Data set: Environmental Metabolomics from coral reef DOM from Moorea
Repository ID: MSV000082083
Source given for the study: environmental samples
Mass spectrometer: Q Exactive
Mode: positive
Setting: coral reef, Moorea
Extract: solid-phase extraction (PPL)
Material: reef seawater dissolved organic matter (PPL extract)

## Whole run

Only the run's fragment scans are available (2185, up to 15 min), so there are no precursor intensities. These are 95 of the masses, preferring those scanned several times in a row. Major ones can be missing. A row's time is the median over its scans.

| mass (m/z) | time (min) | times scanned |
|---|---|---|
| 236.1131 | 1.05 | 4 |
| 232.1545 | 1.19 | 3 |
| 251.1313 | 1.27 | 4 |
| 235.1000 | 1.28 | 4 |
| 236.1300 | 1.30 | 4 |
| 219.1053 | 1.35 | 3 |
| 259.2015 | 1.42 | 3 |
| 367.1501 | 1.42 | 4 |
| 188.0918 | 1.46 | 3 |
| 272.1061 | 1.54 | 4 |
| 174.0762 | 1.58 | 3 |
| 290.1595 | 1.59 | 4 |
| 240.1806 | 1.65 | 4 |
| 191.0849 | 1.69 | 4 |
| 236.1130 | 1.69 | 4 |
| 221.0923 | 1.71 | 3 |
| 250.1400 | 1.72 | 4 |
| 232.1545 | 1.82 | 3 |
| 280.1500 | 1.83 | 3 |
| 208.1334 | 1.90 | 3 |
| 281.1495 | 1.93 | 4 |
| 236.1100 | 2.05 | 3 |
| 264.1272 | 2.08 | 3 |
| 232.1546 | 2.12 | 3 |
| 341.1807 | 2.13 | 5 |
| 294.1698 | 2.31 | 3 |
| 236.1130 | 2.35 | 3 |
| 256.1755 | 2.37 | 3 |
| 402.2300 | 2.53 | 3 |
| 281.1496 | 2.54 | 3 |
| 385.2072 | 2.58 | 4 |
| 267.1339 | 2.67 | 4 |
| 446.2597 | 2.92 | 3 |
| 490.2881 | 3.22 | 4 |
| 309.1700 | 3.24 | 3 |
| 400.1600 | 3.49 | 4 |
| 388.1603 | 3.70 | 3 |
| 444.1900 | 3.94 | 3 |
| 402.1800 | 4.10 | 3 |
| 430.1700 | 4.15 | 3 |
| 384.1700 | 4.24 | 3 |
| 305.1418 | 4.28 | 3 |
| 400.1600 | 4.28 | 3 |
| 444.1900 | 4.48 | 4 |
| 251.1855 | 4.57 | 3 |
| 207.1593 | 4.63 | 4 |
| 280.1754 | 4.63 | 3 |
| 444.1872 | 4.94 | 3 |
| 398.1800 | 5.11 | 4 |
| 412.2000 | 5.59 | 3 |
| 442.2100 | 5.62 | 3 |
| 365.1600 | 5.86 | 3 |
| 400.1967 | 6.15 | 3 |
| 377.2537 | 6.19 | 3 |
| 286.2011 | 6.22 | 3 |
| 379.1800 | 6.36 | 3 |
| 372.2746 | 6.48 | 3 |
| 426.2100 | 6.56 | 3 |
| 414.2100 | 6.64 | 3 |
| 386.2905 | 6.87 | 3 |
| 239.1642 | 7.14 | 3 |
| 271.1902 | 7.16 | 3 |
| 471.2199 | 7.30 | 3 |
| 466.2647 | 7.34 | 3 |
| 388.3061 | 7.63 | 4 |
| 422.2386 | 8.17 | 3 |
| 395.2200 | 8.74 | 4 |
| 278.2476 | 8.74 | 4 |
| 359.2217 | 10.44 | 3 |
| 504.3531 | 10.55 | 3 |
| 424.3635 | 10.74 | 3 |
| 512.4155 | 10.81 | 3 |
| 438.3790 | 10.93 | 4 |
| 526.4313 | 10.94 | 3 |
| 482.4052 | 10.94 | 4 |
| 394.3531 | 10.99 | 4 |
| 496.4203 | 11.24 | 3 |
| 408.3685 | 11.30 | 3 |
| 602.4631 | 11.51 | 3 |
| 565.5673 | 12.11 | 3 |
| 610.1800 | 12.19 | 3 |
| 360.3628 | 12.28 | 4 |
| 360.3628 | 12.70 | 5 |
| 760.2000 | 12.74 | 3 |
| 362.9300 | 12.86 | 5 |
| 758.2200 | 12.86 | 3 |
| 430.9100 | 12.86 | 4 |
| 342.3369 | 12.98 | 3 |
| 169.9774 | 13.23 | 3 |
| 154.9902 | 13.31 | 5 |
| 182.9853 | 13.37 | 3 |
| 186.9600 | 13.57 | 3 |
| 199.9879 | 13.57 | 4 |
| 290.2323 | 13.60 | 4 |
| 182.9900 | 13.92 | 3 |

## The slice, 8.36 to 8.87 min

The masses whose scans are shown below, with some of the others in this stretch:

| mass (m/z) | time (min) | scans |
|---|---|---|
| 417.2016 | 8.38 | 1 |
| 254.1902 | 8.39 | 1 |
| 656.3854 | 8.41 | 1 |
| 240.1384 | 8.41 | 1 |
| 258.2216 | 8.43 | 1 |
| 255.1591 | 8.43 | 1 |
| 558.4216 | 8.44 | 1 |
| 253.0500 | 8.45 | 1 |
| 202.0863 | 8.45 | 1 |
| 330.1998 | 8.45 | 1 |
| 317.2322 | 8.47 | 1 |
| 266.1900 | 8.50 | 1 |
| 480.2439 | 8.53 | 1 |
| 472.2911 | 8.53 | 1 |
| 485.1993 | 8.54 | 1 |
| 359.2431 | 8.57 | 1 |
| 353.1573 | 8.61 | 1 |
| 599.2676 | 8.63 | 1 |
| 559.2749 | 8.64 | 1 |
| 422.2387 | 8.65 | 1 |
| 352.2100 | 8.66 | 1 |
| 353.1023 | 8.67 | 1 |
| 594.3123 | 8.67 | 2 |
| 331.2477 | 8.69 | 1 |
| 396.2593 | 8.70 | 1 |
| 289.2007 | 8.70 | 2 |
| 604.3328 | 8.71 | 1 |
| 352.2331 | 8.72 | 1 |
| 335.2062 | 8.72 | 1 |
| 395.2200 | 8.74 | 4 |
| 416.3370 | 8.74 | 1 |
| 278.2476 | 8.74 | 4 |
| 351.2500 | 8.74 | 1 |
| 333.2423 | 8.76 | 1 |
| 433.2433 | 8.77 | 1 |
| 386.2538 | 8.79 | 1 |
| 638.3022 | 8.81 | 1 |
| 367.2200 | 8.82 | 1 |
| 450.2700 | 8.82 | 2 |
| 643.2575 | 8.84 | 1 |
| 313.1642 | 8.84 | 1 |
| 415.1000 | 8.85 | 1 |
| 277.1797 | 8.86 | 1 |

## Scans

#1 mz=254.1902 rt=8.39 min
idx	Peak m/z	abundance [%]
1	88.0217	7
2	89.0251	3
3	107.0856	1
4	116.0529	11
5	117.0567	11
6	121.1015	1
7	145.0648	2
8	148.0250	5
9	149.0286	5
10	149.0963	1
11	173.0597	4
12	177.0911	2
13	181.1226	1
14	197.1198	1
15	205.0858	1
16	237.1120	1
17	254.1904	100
Small ions: 121.1015 C9H13+, 107.0856 C8H11+.

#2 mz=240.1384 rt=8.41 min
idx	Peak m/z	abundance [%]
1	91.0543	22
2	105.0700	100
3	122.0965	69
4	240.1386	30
Likely 2-phenyl-N-(2-phenylethyl)acetamide, O=C(Cc1ccccc1)NCCc1ccccc1 (C16H17NO, [M+H]+).
Peak assignments:
- 91.0543 = C7H7+ benzyl/tropylium
- 105.0700 = C8H9+ (*CCc1ccccc1)
- 122.0965 = C8H12N+ (*NCCc1ccccc1)
- 240.1386 = precursor
Chance of each structure for C16H17NO [M+H]+:
- 72% 2-phenyl-N-(2-phenylethyl)acetamide, O=C(Cc1ccccc1)NCCc1ccccc1
- 28% none of these

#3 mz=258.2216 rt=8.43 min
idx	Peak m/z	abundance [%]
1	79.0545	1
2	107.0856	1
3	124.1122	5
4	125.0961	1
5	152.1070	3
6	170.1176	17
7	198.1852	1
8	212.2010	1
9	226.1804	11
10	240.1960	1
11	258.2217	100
Small ions: 124.1122 C8H14N+, 107.0856 C8H11+.

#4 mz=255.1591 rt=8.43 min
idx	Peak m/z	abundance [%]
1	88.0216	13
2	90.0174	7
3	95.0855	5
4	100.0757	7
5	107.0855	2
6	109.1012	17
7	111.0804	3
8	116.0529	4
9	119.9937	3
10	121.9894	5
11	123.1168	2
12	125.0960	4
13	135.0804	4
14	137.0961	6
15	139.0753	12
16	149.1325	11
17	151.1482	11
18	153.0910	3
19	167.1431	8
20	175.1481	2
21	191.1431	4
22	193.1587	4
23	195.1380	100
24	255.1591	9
Likely formula C14H22O4 ([M+H]+, ion C14H23O4+).
Peak assignments:
- 95.0855 = C7H11+ (C7H12O4 lost)
- 109.1012 = C8H13+ (C6H10O4 lost)
- 125.0960 = C8H13O+ (C6H10O3 lost)
- 137.0961 = C9H13O+ (C5H10O3 lost)
- 139.0753 = C8H11O2+ (C6H12O2 lost)
- 149.1325 = C11H17+ (C3H6O4 lost)
- 151.1482 = C11H19+ (C3H4O4 lost)
- 167.1431 = C11H19O+ (C3H4O3 lost)
- 191.1431 = C13H19O+ (CH2O2 + H2O lost)
- 195.1380 = C12H19O2+ (C2H4O2 lost)
- 255.1591 = precursor

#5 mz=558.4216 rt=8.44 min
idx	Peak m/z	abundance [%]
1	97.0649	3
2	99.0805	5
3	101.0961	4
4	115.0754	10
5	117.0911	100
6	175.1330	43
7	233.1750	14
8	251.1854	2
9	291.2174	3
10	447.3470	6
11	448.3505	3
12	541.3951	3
[M+NH4]+ of C27H56O10; best candidate, uncertain: PPG (9), CC(O)COC(C)COC(C)COC(C)COC(C)COC(C)COC(C)COC(C)COC(C)CO.
Peak assignments:
- 99.0805 = C6H11O+
- 101.0961 = C6H13O+
- 115.0754 = C6H11O2+
- 117.0911 = C6H13O2+
- 175.1330 = C9H19O3+
- 233.1750 = C12H25O4+
Chance of each structure for C27H56O10 [M+NH4]+:
- 67% PPG (9), CC(O)COC(C)COC(C)COC(C)COC(C)COC(C)COC(C)COC(C)COC(C)CO
- 33% none of these

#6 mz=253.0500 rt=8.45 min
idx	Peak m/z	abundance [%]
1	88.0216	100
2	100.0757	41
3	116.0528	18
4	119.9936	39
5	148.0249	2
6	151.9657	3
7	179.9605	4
Likely formula C8H16N2OS3 ([M+H]+, ion C8H17N2OS3+).
Peak assignments:
- 88.0216 = C3H6NS+ (C5H11NOS2 lost)
- 100.0757 = C5H10NO+ (C3H7NS3 lost)
- 116.0528 = C5H10NS+ (C3H7NOS2 lost)
- 119.9936 = C3H6NS2+ (C5H11NOS lost)
- 179.9605 = C4H6NOS3+ (C4H11N lost)
Chance of each structure for C8H16N2OS3 [M+H]+:
- 7% CCN(CC)C(=S)SSC(=O)N(C)C (in silico)
- 6% CCN(CC)C(=O)SSC(=S)N(C)C (in silico)
- 87% none of these

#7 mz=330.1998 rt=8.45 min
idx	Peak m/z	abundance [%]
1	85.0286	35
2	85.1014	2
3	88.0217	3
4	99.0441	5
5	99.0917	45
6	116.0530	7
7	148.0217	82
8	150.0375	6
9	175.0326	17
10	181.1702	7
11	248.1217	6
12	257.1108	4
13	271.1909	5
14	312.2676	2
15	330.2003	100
Tentative composition C19H28N3S+.
Peak assignments:
- 88.0217 = C3H6NS+
- 99.0917 = C5H11N2+
- 116.0530 = C5H10NS+
- 148.0217 = C8H6NS+ (C11H22N2 lost)
- 150.0375 = C8H8NS+ (C11H20N2 lost)
- 175.0326 = C9H7N2S+ (C10H21N lost)
- 181.1702 = C11H21N2+ (C8H7NS lost)
- 248.1217 = C13H18N3S+ (C6H10 lost)
- 257.1108 = C15H17N2S+ (C4H11N lost)
- 330.2003 = precursor

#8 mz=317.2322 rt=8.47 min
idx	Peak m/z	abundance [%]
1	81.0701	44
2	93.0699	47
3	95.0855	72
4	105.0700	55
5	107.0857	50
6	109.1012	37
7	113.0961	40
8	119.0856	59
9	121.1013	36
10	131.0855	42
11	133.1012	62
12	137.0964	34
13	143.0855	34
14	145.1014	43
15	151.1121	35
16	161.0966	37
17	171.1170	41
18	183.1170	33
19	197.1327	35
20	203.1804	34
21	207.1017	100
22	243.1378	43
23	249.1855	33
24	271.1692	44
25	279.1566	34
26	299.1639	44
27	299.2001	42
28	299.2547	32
Likely formula C17H32O5 ([M+H]+, ion C17H33O5+).
Peak assignments:
- 81.0701 = C6H9+
- 93.0699 = C7H9+
- 95.0855 = C7H11+
- 105.0700 = C8H9+
- 107.0857 = C8H11+
- 109.1012 = C8H13+
- 113.0961 = C7H13O+
- 119.0856 = C9H11+
- 121.1013 = C9H13+
- 131.0855 = C10H11+
- 133.1012 = C10H13+
- 137.0964 = C9H13O+
- 143.0855 = C11H11+
- 145.1014 = C11H13+
- 151.1121 = C10H15O+
- 161.0966 = C11H13O+
- 171.1170 = C13H15+
- 203.1804 = C15H23+
- 249.1855 = C16H25O2+

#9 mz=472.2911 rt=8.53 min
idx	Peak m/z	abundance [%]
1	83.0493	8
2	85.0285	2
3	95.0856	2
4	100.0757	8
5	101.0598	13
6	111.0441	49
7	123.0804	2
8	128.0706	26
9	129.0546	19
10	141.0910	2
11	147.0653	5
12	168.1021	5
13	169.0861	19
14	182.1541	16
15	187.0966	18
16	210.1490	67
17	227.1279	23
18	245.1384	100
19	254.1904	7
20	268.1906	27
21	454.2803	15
Tentative composition C24H42NO8+.
Peak assignments:
- 83.0493 = C5H7O+
- 100.0757 = C5H10NO+
- 101.0598 = C5H9O2+
- 111.0441 = C6H7O2+
- 128.0706 = C6H10NO2+
- 129.0546 = C6H9O3+
- 147.0653 = C6H11O4+
- 168.1021 = C9H14NO2+
- 169.0861 = C9H13O3+
- 182.1541 = C11H20NO+
- 187.0966 = C9H15O4+
- 210.1490 = C12H20NO2+
- 227.1279 = C12H19O4+
- 245.1384 = C12H21O5+
- 254.1904 = C18H24N+
- 268.1906 = C15H26NO3+
- 454.2803 = C24H40NO7+ (H2O lost)

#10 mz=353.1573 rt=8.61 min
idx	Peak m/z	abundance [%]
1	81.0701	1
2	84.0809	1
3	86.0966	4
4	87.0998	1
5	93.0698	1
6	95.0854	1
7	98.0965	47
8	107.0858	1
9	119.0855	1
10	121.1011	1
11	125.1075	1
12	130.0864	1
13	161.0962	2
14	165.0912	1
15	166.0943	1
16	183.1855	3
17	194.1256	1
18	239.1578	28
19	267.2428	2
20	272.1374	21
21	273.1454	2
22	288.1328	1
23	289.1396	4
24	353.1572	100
Tentative composition C16H26NaO7+. This ion alone may not settle the call.

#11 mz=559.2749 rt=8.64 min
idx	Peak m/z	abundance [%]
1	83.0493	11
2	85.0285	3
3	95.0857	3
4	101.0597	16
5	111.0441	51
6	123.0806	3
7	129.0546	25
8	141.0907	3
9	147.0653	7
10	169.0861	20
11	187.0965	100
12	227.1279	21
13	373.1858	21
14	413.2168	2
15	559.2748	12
Formula candidates: C27H43O12+, score 0.87. If C27H43O12+: fragment formulas: 373.1858 C18H29O8+, 227.1279 C12H19O4+, 187.0965 C9H15O4+, 169.0861 C9H13O3+, 147.0653 C6H11O4+, 129.0546 C6H9O3+, 111.0441 C6H7O2+, 101.0597 C5H9O2+, 83.0493 C5H7O+.

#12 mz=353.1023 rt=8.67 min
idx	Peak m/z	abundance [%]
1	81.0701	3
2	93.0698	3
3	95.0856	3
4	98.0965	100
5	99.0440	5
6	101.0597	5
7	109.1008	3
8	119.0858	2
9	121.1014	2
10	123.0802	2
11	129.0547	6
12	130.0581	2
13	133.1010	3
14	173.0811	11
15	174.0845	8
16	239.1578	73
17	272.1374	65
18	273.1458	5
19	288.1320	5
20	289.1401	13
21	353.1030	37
Small ions: 173.0811 C8H13O4+, 129.0547 C6H9O3+, 101.0597 C5H9O2+, 99.0440 C5H7O2+, 98.0965 C6H12N+.

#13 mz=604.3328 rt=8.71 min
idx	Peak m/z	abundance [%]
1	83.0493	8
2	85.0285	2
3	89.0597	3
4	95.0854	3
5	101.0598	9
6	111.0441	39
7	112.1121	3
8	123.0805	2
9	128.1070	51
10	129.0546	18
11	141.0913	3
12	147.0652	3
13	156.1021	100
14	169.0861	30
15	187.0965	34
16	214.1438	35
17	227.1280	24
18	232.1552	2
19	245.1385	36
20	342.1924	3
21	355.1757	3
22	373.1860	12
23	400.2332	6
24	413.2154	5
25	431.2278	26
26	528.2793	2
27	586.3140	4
Likely formula C29H49NO12 ([M+H]+, ion C29H50NO12+). Class: Carboxylic acids and derivatives.
Peak assignments:
- 83.0493 = C5H7O+
- 101.0598 = C5H9O2+
- 111.0441 = C6H7O2+
- 128.1070 = C7H14NO+
- 129.0546 = C6H9O3+
- 156.1021 = C8H14NO2+
- 169.0861 = C9H13O3+
- 187.0965 = C9H15O4+
- 214.1438 = C11H20NO3+
- 227.1280 = C12H19O4+
- 245.1385 = C12H21O5+
- 373.1860 = C18H29O8+
- 400.2332 = C20H34NO7+
- 431.2278 = C21H35O9+ (C8H15NO3 lost)

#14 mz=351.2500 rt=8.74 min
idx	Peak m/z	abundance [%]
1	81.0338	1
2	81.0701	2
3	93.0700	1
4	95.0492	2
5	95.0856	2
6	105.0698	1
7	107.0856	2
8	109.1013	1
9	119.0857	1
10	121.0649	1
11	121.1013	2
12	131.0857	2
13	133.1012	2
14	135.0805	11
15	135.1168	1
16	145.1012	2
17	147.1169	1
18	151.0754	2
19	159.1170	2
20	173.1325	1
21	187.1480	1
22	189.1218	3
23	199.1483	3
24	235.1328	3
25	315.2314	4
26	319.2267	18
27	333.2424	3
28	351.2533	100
Small ions: 147.1169 C11H15+, 145.1012 C11H13+, 135.1168 C10H15+, 135.0805 C9H11O+, 133.1012 C10H13+, 131.0857 C10H11+, 121.1013 C9H13+, 121.0649 C8H9O+, 119.0857 C9H11+, 109.1013 C8H13+, 107.0856 C8H11+, 105.0698 C8H9+, 95.0856 C7H11+, 95.0492 C6H7O+, 93.0700 C7H9+, 81.0701 C6H9+, 81.0338 C5H5O+.

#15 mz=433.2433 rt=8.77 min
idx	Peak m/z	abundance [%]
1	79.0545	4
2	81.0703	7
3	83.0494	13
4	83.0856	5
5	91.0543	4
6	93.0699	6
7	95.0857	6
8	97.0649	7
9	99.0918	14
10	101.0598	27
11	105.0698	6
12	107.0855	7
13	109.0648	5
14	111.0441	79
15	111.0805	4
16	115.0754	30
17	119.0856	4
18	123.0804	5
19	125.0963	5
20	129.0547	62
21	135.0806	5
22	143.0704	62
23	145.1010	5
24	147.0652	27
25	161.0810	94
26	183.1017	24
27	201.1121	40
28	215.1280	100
Likely formula C21H36O9 ([M+H]+, ion C21H37O9+).
Peak assignments:
- 79.0545 = C6H7+
- 81.0703 = C6H9+
- 83.0494 = C5H7O+
- 83.0856 = C6H11+
- 91.0543 = C7H7+
- 93.0699 = C7H9+
- 95.0857 = C7H11+
- 97.0649 = C6H9O+
- 101.0598 = C5H9O2+
- 105.0698 = C8H9+
- 107.0855 = C8H11+
- 109.0648 = C7H9O+
- 111.0441 = C6H7O2+
- 111.0805 = C7H11O+
- 115.0754 = C6H11O2+
- 119.0856 = C9H11+
- 123.0804 = C8H11O+
- 125.0963 = C8H13O+
- 129.0547 = C6H9O3+
- 135.0806 = C9H11O+
- 143.0704 = C7H11O3+
- 145.1010 = C11H13+
- 147.0652 = C6H11O4+
- 161.0810 = C7H13O4+
- 183.1017 = C10H15O3+
- 201.1121 = C10H17O4+
- 215.1280 = C11H19O4+

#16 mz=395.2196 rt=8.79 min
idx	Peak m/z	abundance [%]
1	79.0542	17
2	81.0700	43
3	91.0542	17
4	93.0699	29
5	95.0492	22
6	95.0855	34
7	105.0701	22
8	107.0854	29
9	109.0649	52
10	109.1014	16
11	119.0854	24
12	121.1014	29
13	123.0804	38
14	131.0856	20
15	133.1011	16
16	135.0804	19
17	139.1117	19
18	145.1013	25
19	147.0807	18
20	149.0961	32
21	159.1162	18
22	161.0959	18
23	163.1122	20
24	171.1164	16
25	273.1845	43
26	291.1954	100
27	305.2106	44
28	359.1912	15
Small ions: 171.1164 C13H15+, 163.1122 C11H15O+, 149.0961 C10H13O+, 145.1013 C11H13+, 139.1117 C9H15O+, 135.0804 C9H11O+, 133.1011 C10H13+, 131.0856 C10H11+, 123.0804 C8H11O+, 121.1014 C9H13+, 119.0854 C9H11+, 109.1014 C8H13+, 109.0649 C7H9O+, 107.0854 C8H11+, 105.0701 C8H9+, 95.0855 C7H11+, 95.0492 C6H7O+, 93.0699 C7H9+, 91.0542 C7H7+, 81.0700 C6H9+, 79.0542 C6H7+. Often a marker: 91.0542 (benzyl or tropylium); isomers are possible. Formula candidates: C23H32NaO4+, score 0.10.

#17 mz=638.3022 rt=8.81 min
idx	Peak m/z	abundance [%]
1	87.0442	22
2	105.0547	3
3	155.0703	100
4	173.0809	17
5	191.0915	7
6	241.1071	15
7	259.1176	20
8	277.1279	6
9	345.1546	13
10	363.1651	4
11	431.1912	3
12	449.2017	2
Likely CC(O)CC(=O)OC(C)CC(=O)OC(C)CC(=O)OC(C)CC(=O)OC(C)CC(=O)OC(C)CC(=O)OC(C)CC(=O)O (C28H44O15, [M+NH4]+). Class: Carboxylic acids and derivatives.
Peak assignments:
- 87.0442 = C4H7O2+
- 155.0703 = C8H11O3+
- 173.0809 = C8H13O4+
- 191.0915 = C8H15O5+
- 241.1071 = C12H17O5+
- 259.1176 = C12H19O6+
- 277.1279 = C12H21O7+
- 345.1546 = C16H25O8+
- 363.1651 = C16H27O9+
Chance of each structure for C28H44O15 [M+NH4]+:
- 75% CC(O)CC(=O)OC(C)CC(=O)OC(C)CC(=O)OC(C)CC(=O)OC(C)CC(=O)OC(C)CC(=O)OC(C)CC(=O)O
- 25% none of these

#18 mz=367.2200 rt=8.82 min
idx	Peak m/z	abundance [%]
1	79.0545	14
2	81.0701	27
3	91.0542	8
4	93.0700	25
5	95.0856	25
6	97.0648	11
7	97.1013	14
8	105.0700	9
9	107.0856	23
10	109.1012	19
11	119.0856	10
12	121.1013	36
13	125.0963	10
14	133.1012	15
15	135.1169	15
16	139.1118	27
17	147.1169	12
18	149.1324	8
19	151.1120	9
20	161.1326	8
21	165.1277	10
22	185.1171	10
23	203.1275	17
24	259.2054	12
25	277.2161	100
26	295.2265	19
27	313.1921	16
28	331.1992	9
Small ions: 165.1277 C11H17O+, 161.1326 C12H17+, 151.1120 C10H15O+, 149.1324 C11H17+, 147.1169 C11H15+, 139.1118 C9H15O+, 135.1169 C10H15+, 133.1012 C10H13+, 125.0963 C8H13O+, 121.1013 C9H13+, 119.0856 C9H11+, 109.1012 C8H13+, 107.0856 C8H11+, 105.0700 C8H9+, 97.1013 C7H13+, 97.0648 C6H9O+, 95.0856 C7H11+, 93.0700 C7H9+, 91.0542 C7H7+, 81.0701 C6H9+, 79.0545 C6H7+.

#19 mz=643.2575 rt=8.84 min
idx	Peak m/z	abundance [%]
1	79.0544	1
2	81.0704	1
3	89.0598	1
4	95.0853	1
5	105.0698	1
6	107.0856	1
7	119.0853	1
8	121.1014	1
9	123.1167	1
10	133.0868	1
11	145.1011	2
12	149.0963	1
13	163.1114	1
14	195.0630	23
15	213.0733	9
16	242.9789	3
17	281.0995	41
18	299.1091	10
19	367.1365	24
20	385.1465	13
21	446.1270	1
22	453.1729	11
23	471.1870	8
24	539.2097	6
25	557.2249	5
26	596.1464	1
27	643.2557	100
Elutes with scan 17, and together they fit one molecule, C28H44O15, as [M+NH4]+ there and [M+Na]+ here. Likely CC(O)CC(=O)OC(C)CC(=O)OC(C)CC(=O)OC(C)CC(=O)OC(C)CC(=O)OC(C)CC(=O)OC(C)CC(=O)O (C28H44O15, [M+Na]+).
Peak assignments:
- 195.0630 = C8H12NaO4+
- 213.0733 = C8H14NaO5+
- 281.0995 = C12H18NaO6+
- 299.1091 = C12H20NaO7+
- 367.1365 = C16H24NaO8+
- 385.1465 = C16H26NaO9+
- 453.1729 = C20H30NaO10+ (C8H14O5 lost)
- 471.1870 = C22H31O11+ (C6H13NaO4 lost)
- 539.2097 = C24H36NaO12+ (C4H8O3 lost)
- 557.2249 = C26H37O13+
- 643.2557 = precursor
Chance of each structure for C28H44O15 [M+Na]+:
- 78% CC(O)CC(=O)OC(C)CC(=O)OC(C)CC(=O)OC(C)CC(=O)OC(C)CC(=O)OC(C)CC(=O)OC(C)CC(=O)O
- 22% none of these

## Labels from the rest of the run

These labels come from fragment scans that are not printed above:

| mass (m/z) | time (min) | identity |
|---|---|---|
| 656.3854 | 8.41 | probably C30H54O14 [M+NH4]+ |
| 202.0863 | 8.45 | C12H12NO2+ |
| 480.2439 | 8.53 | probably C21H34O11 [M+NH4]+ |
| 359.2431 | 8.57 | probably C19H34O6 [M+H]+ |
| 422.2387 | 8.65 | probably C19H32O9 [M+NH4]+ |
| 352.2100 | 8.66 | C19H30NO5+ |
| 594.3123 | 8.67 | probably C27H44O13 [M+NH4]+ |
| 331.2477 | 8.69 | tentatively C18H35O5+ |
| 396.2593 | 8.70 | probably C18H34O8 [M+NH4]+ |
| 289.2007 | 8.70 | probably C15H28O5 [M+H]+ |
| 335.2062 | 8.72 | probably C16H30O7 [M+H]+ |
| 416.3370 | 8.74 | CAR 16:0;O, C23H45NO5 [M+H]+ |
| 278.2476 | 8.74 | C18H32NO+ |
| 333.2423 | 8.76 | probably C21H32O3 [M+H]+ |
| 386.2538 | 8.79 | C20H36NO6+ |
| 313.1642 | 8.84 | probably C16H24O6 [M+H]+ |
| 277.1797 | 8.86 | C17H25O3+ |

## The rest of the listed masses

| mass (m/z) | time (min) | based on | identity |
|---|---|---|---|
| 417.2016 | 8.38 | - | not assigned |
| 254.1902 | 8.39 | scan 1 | not assigned |
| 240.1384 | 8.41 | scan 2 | likely 2-phenyl-N-(2-phenylethyl)acetamide, C16H17NO [M+H]+ |
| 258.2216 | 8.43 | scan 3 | not assigned |
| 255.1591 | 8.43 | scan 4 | probably C14H22O4 [M+H]+ |
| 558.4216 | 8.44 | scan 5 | tentatively PPG (9), C27H56O10 [M+NH4]+, usually a lab contaminant |
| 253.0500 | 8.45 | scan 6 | probably C8H16N2OS3 [M+H]+ |
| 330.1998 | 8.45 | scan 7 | tentatively C19H28N3S+ |
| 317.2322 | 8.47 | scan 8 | probably C17H32O5 [M+H]+ |
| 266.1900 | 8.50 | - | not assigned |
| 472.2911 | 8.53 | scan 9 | tentatively C24H42NO8+ |
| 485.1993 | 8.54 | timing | probably [M+Na]+ of the molecule that gives 480.2439 (C21H34O11) |
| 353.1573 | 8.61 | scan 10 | tentatively C16H26NaO7+ |
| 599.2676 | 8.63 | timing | probably [M+Na]+ of the molecule that gives 594.3123 (C27H44O13) |
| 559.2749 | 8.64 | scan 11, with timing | probably [M+H-H2O]+ of the molecule that gives 594.3123 (C27H44O13) |
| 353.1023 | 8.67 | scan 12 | not assigned |
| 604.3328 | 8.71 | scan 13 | probably C29H49NO12 [M+H]+ |
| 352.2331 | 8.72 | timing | probably [M+NH4]+ of the molecule that gives 335.2062 (C16H30O7) |
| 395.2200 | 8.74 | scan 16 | not assigned |
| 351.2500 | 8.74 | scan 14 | not assigned |
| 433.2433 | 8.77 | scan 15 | probably C21H36O9 [M+H]+ |
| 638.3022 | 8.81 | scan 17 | likely CC(O)CC(=O)OC(C)CC(=O)OC(C)CC(=O)OC(C)CC(=O)OC(C)CC(=O)OC(C)CC(=O)OC(C)CC(=O)O, C28H44O15 [M+NH4]+, usually a lab contaminant |
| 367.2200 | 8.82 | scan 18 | not assigned |
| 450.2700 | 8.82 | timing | probably [M+NH4]+ of the molecule that gives 433.2433 (C21H36O9) |
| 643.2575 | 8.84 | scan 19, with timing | probably [M+Na]+ of the molecule that gives 638.3022 (C28H44O15), usually a lab contaminant |
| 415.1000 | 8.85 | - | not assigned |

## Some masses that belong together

- At 8.53 min, 2 masses probably come from one molecule, C21H34O11: 480.2439 [M+NH4]+ and 485.1993 [M+Na]+.
- At 8.67 min, 3 masses probably come from one molecule, C27H44O13: 594.3123 [M+NH4]+, 599.2676 [M+Na]+ and 559.2749 [M+H-H2O]+.
- At 8.72 min, 2 masses probably come from one molecule, C16H30O7: 335.2062 [M+H]+ and 352.2331 [M+NH4]+.
- At 8.77 min, 2 masses probably come from one molecule, C21H36O9: 433.2433 [M+H]+ and 450.2700 [M+NH4]+.
- At 8.81 min, 2 masses probably come from one molecule, likely CC(O)CC(=O)OC(C)CC(=O)OC(C)CC(=O)OC(C)CC(=O)OC(C)CC(=O)OC(C)CC(=O)OC(C)CC(=O)O (C28H44O15), usually a lab contaminant: 638.3022 [M+NH4]+ and 643.2575 [M+Na]+.